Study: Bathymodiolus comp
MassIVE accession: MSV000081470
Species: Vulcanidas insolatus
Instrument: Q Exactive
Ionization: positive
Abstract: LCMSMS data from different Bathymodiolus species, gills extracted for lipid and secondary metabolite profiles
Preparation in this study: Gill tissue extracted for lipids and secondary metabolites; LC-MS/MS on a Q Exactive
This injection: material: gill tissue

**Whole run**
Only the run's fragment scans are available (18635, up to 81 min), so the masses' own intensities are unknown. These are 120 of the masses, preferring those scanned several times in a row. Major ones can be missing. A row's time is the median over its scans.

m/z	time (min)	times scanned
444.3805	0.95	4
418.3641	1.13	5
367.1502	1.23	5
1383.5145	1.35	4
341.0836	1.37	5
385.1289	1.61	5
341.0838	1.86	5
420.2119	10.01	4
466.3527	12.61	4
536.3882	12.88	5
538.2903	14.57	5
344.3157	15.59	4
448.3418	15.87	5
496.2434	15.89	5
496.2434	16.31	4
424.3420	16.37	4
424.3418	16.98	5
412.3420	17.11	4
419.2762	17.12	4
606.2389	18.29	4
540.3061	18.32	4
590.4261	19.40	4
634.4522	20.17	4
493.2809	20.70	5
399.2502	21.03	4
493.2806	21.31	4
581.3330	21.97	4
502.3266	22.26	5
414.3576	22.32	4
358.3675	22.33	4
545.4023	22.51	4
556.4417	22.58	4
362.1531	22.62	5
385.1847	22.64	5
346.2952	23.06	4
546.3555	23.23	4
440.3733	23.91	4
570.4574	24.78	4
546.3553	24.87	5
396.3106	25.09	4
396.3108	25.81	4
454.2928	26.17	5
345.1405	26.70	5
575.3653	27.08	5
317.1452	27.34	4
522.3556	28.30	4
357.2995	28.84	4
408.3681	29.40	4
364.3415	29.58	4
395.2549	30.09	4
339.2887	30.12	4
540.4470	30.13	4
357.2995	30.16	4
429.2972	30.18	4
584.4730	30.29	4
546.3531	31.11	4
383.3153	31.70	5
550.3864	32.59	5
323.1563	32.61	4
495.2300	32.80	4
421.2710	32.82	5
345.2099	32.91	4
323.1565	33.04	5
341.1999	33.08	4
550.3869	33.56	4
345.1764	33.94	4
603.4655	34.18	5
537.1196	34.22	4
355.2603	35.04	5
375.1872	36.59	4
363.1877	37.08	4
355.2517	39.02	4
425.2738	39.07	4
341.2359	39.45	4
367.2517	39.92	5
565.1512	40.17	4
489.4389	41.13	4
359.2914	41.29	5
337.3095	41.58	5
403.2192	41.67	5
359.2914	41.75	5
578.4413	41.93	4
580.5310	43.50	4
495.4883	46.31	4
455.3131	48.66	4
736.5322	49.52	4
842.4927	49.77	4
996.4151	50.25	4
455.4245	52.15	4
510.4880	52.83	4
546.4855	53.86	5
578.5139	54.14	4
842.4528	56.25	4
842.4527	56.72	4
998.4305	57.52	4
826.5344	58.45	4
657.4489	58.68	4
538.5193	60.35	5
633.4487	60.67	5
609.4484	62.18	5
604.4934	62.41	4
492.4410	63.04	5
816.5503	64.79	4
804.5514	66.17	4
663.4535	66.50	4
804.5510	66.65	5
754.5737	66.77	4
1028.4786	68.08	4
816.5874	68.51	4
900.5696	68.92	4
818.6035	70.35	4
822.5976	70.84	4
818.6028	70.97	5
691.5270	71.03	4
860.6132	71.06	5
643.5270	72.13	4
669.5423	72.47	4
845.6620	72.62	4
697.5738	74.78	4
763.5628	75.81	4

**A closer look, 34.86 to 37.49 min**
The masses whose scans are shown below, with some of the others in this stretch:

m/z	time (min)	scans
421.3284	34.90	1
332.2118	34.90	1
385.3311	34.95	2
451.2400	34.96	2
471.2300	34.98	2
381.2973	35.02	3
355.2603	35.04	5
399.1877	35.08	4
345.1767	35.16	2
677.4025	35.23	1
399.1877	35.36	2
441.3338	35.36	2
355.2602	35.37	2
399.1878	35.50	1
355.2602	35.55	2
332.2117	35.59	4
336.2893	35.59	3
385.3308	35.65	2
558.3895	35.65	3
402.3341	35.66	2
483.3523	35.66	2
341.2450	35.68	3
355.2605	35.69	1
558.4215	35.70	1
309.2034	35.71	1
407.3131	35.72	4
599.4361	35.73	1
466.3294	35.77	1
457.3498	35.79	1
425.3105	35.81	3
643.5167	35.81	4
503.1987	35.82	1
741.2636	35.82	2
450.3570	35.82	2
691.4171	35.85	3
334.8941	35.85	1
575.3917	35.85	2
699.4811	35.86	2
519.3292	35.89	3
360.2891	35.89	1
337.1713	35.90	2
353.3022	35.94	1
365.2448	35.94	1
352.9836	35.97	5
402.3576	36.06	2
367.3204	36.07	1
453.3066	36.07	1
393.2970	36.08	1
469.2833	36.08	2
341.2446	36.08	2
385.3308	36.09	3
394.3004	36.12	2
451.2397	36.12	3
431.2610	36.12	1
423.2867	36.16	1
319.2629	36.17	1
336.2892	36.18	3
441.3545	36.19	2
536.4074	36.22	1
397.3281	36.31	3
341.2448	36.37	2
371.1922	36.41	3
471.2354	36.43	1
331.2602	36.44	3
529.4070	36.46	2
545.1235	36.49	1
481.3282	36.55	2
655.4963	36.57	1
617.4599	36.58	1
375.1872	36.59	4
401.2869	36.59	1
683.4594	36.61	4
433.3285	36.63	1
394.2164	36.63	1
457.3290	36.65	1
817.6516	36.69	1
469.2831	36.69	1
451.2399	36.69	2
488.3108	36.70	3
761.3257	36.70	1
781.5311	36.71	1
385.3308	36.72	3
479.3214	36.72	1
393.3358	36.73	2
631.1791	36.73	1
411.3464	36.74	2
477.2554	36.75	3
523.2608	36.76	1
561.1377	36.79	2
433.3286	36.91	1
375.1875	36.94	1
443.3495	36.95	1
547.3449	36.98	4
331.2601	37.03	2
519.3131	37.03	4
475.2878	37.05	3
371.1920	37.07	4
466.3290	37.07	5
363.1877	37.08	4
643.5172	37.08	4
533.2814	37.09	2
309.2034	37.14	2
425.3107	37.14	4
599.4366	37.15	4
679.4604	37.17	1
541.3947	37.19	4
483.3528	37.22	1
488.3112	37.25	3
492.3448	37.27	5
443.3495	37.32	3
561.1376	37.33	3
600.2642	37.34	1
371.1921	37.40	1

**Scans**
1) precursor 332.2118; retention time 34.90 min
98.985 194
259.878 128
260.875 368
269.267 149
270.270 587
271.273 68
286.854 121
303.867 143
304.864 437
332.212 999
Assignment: Not annotated.

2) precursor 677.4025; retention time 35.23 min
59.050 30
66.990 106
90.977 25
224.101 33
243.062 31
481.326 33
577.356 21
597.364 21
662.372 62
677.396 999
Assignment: Small ions: 59.050 C3H7O+.

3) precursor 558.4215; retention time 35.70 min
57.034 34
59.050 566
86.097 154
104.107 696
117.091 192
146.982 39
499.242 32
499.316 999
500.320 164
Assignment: Composition C27H60NO10+; not identified further. Confidence 0.96. Class: Organooxygen compounds.
Assigned peaks: 59.050 C3H7O+; 117.091 C6H13O2+

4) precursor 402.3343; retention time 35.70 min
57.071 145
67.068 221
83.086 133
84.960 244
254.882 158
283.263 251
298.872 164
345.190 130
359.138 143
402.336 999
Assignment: Composition C24H45NNaO2+; not identified further. This ion alone may not settle the call.

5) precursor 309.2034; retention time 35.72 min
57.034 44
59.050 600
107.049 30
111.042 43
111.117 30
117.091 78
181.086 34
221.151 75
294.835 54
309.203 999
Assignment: Tentatively 2,2,4-Trimethyl-1,3-pentadienol diisobutyrate, CC(C)C(=O)OCC(C)(C)C(OC(=O)C(C)C)C(C)C (C16H30O4, [M+Na]+). Confidence 0.52.
Assigned peaks: 57.034 C3H5O+; 59.050 C3H7O+; 107.049 C7H7O+; 111.042 C4H8NaO2+ (C12H22O2 lost); 111.117 C8H15+ (C8H15NaO4 lost); 117.091 C6H13O2+ (C10H17NaO2 lost); 221.151 C12H22NaO2+ (C4H8O2 lost); 309.203 precursor
Candidates for C16H30O4 [M+Na]+, with the chance of each: 52% 2,2,4-Trimethyl-1,3-pentadienol diisobutyrate, CC(C)C(=O)OCC(C)(C)C(OC(=O)C(C)C)C(C)C; 48% other

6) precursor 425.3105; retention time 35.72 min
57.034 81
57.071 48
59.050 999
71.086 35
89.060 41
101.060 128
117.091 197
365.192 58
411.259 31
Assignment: [M+H]+ of C21H44O8, probably PPG (7), CC(O)COC(C)COC(C)COC(C)COC(C)COC(C)COC(C)CO. Confidence 0.71. Class: Organooxygen compounds.
Assigned peaks: 57.034 C3H5O+; 57.071 C4H9+; 59.050 C3H7O+; 89.060 C4H9O2+ (piece *COC(C)CO); 101.060 C5H9O2+; 117.091 C6H13O2+
Candidates for C21H44O8 [M+H]+, with the chance of each: 71% PPG (7), CC(O)COC(C)COC(C)COC(C)COC(C)COC(C)COC(C)CO; 29% other

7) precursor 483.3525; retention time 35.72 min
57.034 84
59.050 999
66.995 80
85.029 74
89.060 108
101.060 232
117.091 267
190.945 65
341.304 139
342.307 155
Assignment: Likely PPG (8), CC(O)COC(C)COC(C)COC(C)COC(C)COC(C)COC(C)COC(C)CO or a close isomer (C24H50O9, [M+H]+). Confidence 0.79. Class: Organooxygen compounds.
Assigned peaks: 57.034 C3H5O+; 59.050 C3H7O+; 85.029 C4H5O2+; 89.060 C4H9O2+; 101.060 C5H9O2+; 117.091 C6H13O2+
Candidates for C24H50O9 [M+H]+, with the chance of each: 50% PPG (8), CC(O)COC(C)COC(C)COC(C)COC(C)COC(C)COC(C)COC(C)CO; 7% CC(O)COC(C)COC(C)COC(C)COCC(C)OCC(C)OCC(C)OCC(C)O; 3% CC(O)COCC(C)OC(C)(C)OC(C)COCC(C)OC(C)(C)OC(C)COCC(C)O; 40% other

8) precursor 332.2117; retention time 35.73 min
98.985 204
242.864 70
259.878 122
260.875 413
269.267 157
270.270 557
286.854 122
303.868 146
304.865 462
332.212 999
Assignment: No annotation.

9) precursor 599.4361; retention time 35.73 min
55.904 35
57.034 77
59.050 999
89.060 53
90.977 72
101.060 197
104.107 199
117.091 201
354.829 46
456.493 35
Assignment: [M+H]+ of C30H62O11; a weak lead is CC(O)COC(C)COC(C)COC(C)COC(C)COCC(C)OCC(C)OCC(C)OCC(C)OCC(C)O or something close to it. Confidence 0.52. Class: Organooxygen compounds.
Assigned peaks: 57.034 C3H5O+; 59.050 C3H7O+; 89.060 C4H9O2+; 101.060 C5H9O2+; 117.091 C6H13O2+

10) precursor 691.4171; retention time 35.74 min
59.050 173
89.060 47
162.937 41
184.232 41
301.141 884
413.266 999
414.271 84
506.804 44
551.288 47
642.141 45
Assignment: Likely formula C40H60O8 ([M+Na]+, ion C40H60NaO8+). Confidence 0.81.
Assigned peaks: 59.050 C3H7O+; 301.141 C16H22NaO4+

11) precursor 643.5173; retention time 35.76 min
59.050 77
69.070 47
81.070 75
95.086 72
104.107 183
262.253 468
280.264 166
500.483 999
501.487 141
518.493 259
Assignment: [M+H]+ of C36H71N2O5P; a weak lead is CCCCCCCCCC=CCCC=CC(O)C(COP(=O)(O)CCN)NC(=O)CCCCCCCCCCCCCCC or something close to it. Confidence 0.52. Class: Sphingolipids.
Assigned peaks: 59.050 C3H7O+; 69.070 C5H9+; 81.070 C6H9+; 95.086 C7H11+; 104.107 C5H14NO+; 280.264 C18H34NO+; 500.483 C34H62NO+; 518.493 C34H64NO2+ (C2H8NO3P lost)
Candidates for C36H71N2O5P [M+H]+, with the chance of each: 37% CCCCCCCCCC=CCCC=CC(O)C(COP(=O)(O)CCN)NC(=O)CCCCCCCCCCCCCCC; 63% other

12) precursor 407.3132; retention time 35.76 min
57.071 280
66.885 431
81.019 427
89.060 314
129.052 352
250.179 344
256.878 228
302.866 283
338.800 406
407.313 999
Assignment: Composition C23H44NaO4+; not identified further. This ion alone may not settle the call.

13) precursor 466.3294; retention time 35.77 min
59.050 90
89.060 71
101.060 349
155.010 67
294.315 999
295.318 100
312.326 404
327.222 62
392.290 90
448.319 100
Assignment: Composition C23H49NO6P+; not identified further.

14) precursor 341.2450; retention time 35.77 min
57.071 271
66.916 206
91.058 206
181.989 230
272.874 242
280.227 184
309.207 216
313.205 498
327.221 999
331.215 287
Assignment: Tentative composition C21H34NaO2+. This ion alone may not settle the call.

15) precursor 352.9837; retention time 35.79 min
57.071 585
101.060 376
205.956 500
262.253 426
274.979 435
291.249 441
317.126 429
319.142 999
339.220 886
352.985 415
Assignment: Small ions: 101.060 C5H9O2+.

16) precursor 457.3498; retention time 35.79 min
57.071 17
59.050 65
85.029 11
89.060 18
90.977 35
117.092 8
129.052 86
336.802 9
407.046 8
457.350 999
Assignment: Small ions: 117.092 C6H13O2+, 89.060 C4H9O2+, 85.029 C4H5O2+. Often a marker: 89.060 (polyethylene glycol unit); isomers are possible.

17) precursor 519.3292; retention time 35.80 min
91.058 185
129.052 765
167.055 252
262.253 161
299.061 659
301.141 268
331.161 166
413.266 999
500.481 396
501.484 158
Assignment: No confident match or formula.

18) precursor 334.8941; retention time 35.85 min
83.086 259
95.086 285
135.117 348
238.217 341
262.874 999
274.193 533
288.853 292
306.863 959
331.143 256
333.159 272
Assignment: Precursor loses C2H4 to 306.863, C2H6O to 288.853. Small ions: 95.086 C7H11+, 83.086 C6H11+.

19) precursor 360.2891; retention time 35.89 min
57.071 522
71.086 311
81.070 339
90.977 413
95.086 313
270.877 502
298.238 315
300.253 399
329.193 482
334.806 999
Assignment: Small ions: 95.086 C7H11+, 81.070 C6H9+, 71.086 C5H11+.

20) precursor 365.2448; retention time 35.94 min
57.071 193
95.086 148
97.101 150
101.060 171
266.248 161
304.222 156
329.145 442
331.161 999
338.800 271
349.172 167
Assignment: Small ions: 101.060 C5H9O2+, 97.101 C7H13+, 95.086 C7H11+, 57.071 C4H9+.

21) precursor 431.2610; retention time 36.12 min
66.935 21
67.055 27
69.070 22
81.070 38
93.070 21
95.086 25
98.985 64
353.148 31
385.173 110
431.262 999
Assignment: Small ions: 95.086 C7H11+, 93.070 C7H9+, 81.070 C6H9+, 69.070 C5H9+, 67.055 C5H7+.

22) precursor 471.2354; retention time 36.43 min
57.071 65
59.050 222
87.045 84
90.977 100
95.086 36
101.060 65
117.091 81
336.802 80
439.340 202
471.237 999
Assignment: Small ions: 117.091 C6H13O2+, 101.060 C5H9O2+, 95.086 C7H11+, 87.045 C4H7O2+.

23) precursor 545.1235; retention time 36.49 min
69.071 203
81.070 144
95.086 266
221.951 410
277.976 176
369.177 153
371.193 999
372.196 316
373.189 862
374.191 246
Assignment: Small ions: 95.086 C7H11+, 81.070 C6H9+, 69.071 C5H9+.

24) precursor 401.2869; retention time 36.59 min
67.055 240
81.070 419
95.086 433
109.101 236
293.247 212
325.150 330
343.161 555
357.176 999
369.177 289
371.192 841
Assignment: Small ions: 109.101 C8H13+, 95.086 C7H11+, 81.070 C6H9+, 67.055 C5H7+.

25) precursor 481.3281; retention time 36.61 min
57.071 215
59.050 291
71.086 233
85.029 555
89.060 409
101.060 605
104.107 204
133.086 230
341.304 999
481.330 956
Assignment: Small ions: 133.086 C6H13O3+, 104.107 C5H14NO+, 101.060 C5H9O2+, 89.060 C4H9O2+, 85.029 C4H5O2+, 71.086 C5H11+, 59.050 C3H7O+, 57.071 C4H9+. Often a marker: 133.086 (polyethylene glycol unit), 104.107 (choline), 89.060 (polyethylene glycol unit); isomers are possible.

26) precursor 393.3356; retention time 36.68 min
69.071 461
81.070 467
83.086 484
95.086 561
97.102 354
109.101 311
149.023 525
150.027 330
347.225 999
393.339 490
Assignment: Composition C25H45O3+; not identified further. This ion alone may not settle the call. Confidence 0.94.
Assigned peaks: 69.071 C5H9+; 81.070 C6H9+; 83.086 C6H11+; 95.086 C7H11+; 97.102 C7H13+; 109.101 C8H13+; 393.339 precursor

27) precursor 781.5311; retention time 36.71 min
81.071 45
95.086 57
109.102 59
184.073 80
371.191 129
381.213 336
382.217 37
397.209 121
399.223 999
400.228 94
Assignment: Small ions: 109.102 C8H13+, 95.086 C7H11+.

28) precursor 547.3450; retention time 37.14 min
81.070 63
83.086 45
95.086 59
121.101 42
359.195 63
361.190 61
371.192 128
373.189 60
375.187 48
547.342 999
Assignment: Small ions: 95.086 C7H11+, 83.086 C6H11+, 81.070 C6H9+.

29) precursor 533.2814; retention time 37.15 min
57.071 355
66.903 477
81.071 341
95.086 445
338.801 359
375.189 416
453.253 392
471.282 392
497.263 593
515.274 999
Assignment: Precursor loses H2O to 515.274, 2 H2O to 497.263. Small ions: 95.086 C7H11+, 81.071 C6H9+.

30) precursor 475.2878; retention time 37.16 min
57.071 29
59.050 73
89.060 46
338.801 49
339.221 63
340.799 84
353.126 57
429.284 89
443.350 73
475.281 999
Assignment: Precursor loses CH2O2 to 429.284. Small ions: 89.060 C4H9O2+. Often a marker: 89.060 (polyethylene glycol unit); isomers are possible.

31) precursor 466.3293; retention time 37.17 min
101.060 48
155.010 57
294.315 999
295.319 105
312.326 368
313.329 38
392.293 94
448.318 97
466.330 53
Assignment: Composition C23H49NO6P+; not identified further.

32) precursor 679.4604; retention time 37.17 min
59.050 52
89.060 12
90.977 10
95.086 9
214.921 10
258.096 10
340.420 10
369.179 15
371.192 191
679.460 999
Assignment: [M+Na]+ of C33H68O12, probably PPG (11), CC(O)COC(C)COC(C)COC(C)COC(C)COC(C)COC(C)COC(C)COC(C)COC(C)COC(C)CO. Confidence 0.80. Class: Organooxygen compounds. This ion alone may not settle the call.
Assigned peaks: 59.050 C3H7O+; 89.060 C4H9O2+ (piece *COC(C)CO); 95.086 C7H11+; 371.192 C15H31O10+; 679.460 precursor

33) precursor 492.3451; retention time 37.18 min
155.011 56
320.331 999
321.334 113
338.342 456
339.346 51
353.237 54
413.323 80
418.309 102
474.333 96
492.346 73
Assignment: Composition C25H51NO6P+; not identified further.

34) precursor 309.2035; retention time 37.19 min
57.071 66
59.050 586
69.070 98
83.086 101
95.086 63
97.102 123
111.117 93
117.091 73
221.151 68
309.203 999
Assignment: Tentative composition C16H30NaO4+. Confidence 0.64.
Assigned peaks: 57.071 C4H9+; 59.050 C3H7O+; 69.070 C5H9+; 83.086 C6H11+; 95.086 C7H11+; 97.102 C7H13+; 111.117 C8H15+ (C8H15NaO4 lost); 117.091 C6H13O2+ (C10H17NaO2 lost); 309.203 precursor
Candidates for C16H30O4 [M+Na]+, with the chance of each: 20% 3-butanoyloxydodecanoic acid, CCCCCCCCCC(CC(=O)O)OC(=O)CCC; 80% other

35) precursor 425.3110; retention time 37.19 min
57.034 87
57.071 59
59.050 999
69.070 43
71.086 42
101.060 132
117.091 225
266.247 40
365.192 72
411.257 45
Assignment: [M+H]+ of C21H44O8, probably PPG (7), CC(O)COC(C)COC(C)COC(C)COC(C)COC(C)COC(C)CO. Confidence 0.70. Class: Organooxygen compounds.
Assigned peaks: 57.034 C3H5O+; 57.071 C4H9+; 59.050 C3H7O+; 69.070 C5H9+; 71.086 C5H11+; 101.060 C5H9O2+; 117.091 C6H13O2+
Candidates for C21H44O8 [M+H]+, with the chance of each: 70% PPG (7), CC(O)COC(C)COC(C)COC(C)COC(C)COC(C)COC(C)CO; 30% other

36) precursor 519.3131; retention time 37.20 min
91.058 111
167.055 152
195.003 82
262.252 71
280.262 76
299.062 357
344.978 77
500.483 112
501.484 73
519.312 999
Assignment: Reads as siloxane background ion. This scan alone may not settle the call. Confidence 0.93.

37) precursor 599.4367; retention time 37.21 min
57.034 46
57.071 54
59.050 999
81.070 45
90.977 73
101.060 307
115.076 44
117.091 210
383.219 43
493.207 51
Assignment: [M+H]+ of C30H62O11; a weak lead is CC(O)COC(C)COC(C)COC(C)COC(C)COCC(C)OCC(C)OCC(C)OCC(C)OCC(C)O or something close to it. Confidence 0.52. Class: Organooxygen compounds.
Assigned peaks: 57.034 C3H5O+; 57.071 C4H9+; 59.050 C3H7O+; 81.070 C6H9+; 101.060 C5H9O2+; 115.076 C6H11O2+; 117.091 C6H13O2+

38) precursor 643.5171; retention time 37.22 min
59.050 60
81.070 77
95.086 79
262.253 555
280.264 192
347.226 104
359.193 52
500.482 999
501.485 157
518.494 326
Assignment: Composition C36H72N2O5P+; not identified further.

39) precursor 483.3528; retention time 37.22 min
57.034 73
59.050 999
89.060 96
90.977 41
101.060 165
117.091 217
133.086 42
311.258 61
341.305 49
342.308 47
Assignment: Likely PPG (8), CC(O)COC(C)COC(C)COC(C)COC(C)COC(C)COC(C)COC(C)CO or a close isomer (C24H50O9, [M+H]+). Confidence 0.89. Class: Organooxygen compounds.
Assigned peaks: 57.034 C3H5O+; 59.050 C3H7O+; 89.060 C4H9O2+; 101.060 C5H9O2+; 117.091 C6H13O2+; 133.086 C6H13O3+; 341.305 C21H41O3+
Candidates for C24H50O9 [M+H]+, with the chance of each: 21% PPG (8), CC(O)COC(C)COC(C)COC(C)COC(C)COC(C)COC(C)COC(C)CO; 12% CC(O)COC(C)COC(C)COC(C)COCC(C)OCC(C)OCC(C)OCC(C)O; 67% other

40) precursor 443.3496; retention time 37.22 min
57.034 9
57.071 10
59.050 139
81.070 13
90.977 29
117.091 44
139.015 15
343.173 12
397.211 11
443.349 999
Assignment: Small ions: 117.091 C6H13O2+, 81.070 C6H9+, 57.071 C4H9+, 57.034 C3H5O+.

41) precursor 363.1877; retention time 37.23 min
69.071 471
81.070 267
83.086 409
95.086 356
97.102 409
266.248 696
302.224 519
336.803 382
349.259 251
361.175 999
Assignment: Small ions: 97.102 C7H13+, 95.086 C7H11+, 83.086 C6H11+, 81.070 C6H9+, 69.071 C5H9+.

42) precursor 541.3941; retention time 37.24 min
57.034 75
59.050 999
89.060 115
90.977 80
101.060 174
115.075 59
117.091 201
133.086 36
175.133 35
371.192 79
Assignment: Tentatively PPG (9), CC(O)COC(C)COC(C)COC(C)COC(C)COC(C)COC(C)COC(C)COC(C)CO (C27H56O10, [M+H]+). Confidence 0.62. Class: Organooxygen compounds.
Assigned peaks: 57.034 C3H5O+; 59.050 C3H7O+; 89.060 C4H9O2+; 101.060 C5H9O2+; 115.075 C6H11O2+; 117.091 C6H13O2+; 371.192 C15H31O10+ (C12H26 lost)
Candidates for C27H56O10 [M+H]+, with the chance of each: 62% PPG (9), CC(O)COC(C)COC(C)COC(C)COC(C)COC(C)COC(C)COC(C)COC(C)CO; 38% other

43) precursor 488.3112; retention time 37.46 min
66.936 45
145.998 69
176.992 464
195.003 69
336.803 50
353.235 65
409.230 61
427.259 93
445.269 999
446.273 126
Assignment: Composition C23H48NNaO6P+; not identified further.

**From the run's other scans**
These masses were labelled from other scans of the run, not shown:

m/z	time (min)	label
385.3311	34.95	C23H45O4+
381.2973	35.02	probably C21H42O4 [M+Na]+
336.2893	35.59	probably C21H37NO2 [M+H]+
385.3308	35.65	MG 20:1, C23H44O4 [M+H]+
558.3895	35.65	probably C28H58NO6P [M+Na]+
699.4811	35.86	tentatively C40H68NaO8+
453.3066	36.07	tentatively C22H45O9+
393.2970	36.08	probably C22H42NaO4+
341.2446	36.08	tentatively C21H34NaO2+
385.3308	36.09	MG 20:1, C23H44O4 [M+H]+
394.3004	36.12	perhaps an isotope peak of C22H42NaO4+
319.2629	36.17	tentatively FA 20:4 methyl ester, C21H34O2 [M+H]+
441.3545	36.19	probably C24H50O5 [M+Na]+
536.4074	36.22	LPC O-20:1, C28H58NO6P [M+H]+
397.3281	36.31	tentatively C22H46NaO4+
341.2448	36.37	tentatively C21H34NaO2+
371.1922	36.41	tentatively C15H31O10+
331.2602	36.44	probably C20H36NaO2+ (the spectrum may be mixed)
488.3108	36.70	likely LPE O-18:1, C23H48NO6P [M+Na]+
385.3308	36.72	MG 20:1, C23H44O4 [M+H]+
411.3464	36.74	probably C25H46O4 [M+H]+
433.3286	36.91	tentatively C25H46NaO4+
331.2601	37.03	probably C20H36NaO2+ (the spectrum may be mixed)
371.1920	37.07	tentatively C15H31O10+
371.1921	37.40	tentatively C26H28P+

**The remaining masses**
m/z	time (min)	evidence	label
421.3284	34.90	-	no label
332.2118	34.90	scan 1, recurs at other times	no label (perhaps background, or a peak's tail)
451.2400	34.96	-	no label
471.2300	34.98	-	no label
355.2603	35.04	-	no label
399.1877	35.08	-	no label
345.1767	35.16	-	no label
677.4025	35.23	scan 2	no label
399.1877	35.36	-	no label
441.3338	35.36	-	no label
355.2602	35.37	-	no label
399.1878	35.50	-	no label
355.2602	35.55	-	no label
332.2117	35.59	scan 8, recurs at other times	no label (perhaps background, or a peak's tail)
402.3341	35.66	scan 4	probably C24H45NNaO2+
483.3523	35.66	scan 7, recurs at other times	likely PPG (8) or an isomer, C24H50O9 [M+H]+, usually a lab contaminant (perhaps background, or a peak's tail)
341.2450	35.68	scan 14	tentatively C21H34NaO2+
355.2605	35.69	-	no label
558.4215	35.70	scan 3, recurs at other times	C27H60NO10+ (perhaps background, or a peak's tail)
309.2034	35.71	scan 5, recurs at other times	tentatively 2,2,4-Trimethyl-1,3-pentadienol diisobutyrate, C16H30O4 [M+Na]+, usually a lab contaminant (perhaps background, or a peak's tail)
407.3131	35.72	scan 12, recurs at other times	probably C23H44NaO4+ (perhaps background, or a peak's tail)
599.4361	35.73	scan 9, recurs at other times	tentatively CC(O)COC(C)COC(C)COC(C)COC(C)COCC(C)OCC(C)OCC(C)OCC(C)OCC(C)O or an isomer, C30H62O11 [M+H]+, usually a lab contaminant (perhaps background, or a peak's tail)
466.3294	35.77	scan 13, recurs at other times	probably C23H49NO6P+ (perhaps background, or a peak's tail)
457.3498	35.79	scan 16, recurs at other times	no label (perhaps background, or a peak's tail)
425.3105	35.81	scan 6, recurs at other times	likely PPG (7), C21H44O8 [M+H]+, usually a lab contaminant (perhaps background, or a peak's tail)
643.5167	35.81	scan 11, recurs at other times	tentatively CCCCCCCCCC=CCCC=CC(O)C(COP(=O)(O)CCN)NC(=O)CCCCCCCCCCCCCCC or an isomer, C36H71N2O5P [M+H]+ (perhaps background, or a peak's tail)
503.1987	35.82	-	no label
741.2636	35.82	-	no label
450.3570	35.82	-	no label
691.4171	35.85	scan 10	probably C40H60O8 [M+Na]+
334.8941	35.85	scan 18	no label
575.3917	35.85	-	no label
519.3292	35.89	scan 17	no label
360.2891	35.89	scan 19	no label
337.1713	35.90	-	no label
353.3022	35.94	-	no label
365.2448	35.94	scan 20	no label
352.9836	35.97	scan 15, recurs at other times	no label (perhaps background, or a peak's tail)
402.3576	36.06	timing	probably [M+NH4]+ of the molecule that gives 385.3308 (MG 20:1)
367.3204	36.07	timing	probably [M+H-H2O]+ of the molecule that gives 385.3308 (MG 20:1)
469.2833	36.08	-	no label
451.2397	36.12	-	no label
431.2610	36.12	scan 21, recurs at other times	no label (perhaps background, or a peak's tail)
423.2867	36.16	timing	probably [M+K]+ of the molecule that gives 385.3308 (MG 20:1)
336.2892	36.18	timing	probably [M+NH4]+ of the molecule that gives 319.2629 (tentatively FA 20:4 methyl ester)
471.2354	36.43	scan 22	no label
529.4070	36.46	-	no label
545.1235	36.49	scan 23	no label
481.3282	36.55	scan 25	no label
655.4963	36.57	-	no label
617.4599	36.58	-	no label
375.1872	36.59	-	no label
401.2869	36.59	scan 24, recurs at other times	no label (perhaps background, or a peak's tail)
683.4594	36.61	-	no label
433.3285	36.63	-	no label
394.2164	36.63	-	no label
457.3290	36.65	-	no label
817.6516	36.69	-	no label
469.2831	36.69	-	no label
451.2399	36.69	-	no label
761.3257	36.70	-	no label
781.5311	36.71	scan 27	no label
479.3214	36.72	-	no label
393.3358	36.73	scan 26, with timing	probably [M+H-H2O]+ of the molecule that gives 411.3464 (C25H46O4)
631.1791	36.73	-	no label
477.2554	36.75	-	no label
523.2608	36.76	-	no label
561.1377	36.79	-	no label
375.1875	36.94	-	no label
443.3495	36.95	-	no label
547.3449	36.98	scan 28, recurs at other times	no label (perhaps background, or a peak's tail)
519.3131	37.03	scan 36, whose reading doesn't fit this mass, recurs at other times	no label (perhaps background, or a peak's tail)
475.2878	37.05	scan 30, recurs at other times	no label (perhaps background, or a peak's tail)
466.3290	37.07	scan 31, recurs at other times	probably C23H49NO6P+ (perhaps background, or a peak's tail)
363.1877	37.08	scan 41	no label
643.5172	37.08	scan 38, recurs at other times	probably C36H72N2O5P+ (perhaps background, or a peak's tail)
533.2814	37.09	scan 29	no label
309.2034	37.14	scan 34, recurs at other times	tentatively C16H30NaO4+ (perhaps background, or a peak's tail)
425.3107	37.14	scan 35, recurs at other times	likely PPG (7), C21H44O8 [M+H]+, usually a lab contaminant (perhaps background, or a peak's tail)
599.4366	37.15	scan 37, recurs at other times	tentatively CC(O)COC(C)COC(C)COC(C)COC(C)COCC(C)OCC(C)OCC(C)OCC(C)OCC(C)O or an isomer, C30H62O11 [M+H]+, usually a lab contaminant (perhaps background, or a peak's tail)
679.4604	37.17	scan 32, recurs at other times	likely PPG (11), C33H68O12 [M+Na]+, usually a lab contaminant (perhaps background, or a peak's tail)
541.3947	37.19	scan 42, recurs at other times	tentatively PPG (9), C27H56O10 [M+H]+, usually a lab contaminant (perhaps background, or a peak's tail)
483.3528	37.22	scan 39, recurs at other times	likely PPG (8) or an isomer, C24H50O9 [M+H]+, usually a lab contaminant (perhaps background, or a peak's tail)
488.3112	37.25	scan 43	probably C23H48NNaO6P+
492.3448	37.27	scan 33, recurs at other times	probably C25H51NO6P+ (perhaps background, or a peak's tail)
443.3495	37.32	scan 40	no label
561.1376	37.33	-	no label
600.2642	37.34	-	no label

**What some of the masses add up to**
- At 36.09 min, 4 masses probably come from one molecule, MG 20:1 (C23H44O4): 385.3308 [M+H]+, 402.3576 [M+NH4]+, 423.2867 [M+K]+ and 367.3204 [M+H-H2O]+.
- At 36.17 min, 2 masses probably come from one molecule, tentatively FA 20:4 methyl ester (C21H34O2): 319.2629 [M+H]+ and 336.2892 [M+NH4]+.
- At 36.74 min, 2 masses probably come from one molecule, C25H46O4: 411.3464 [M+H]+ and 393.3358 [M+H-H2O]+.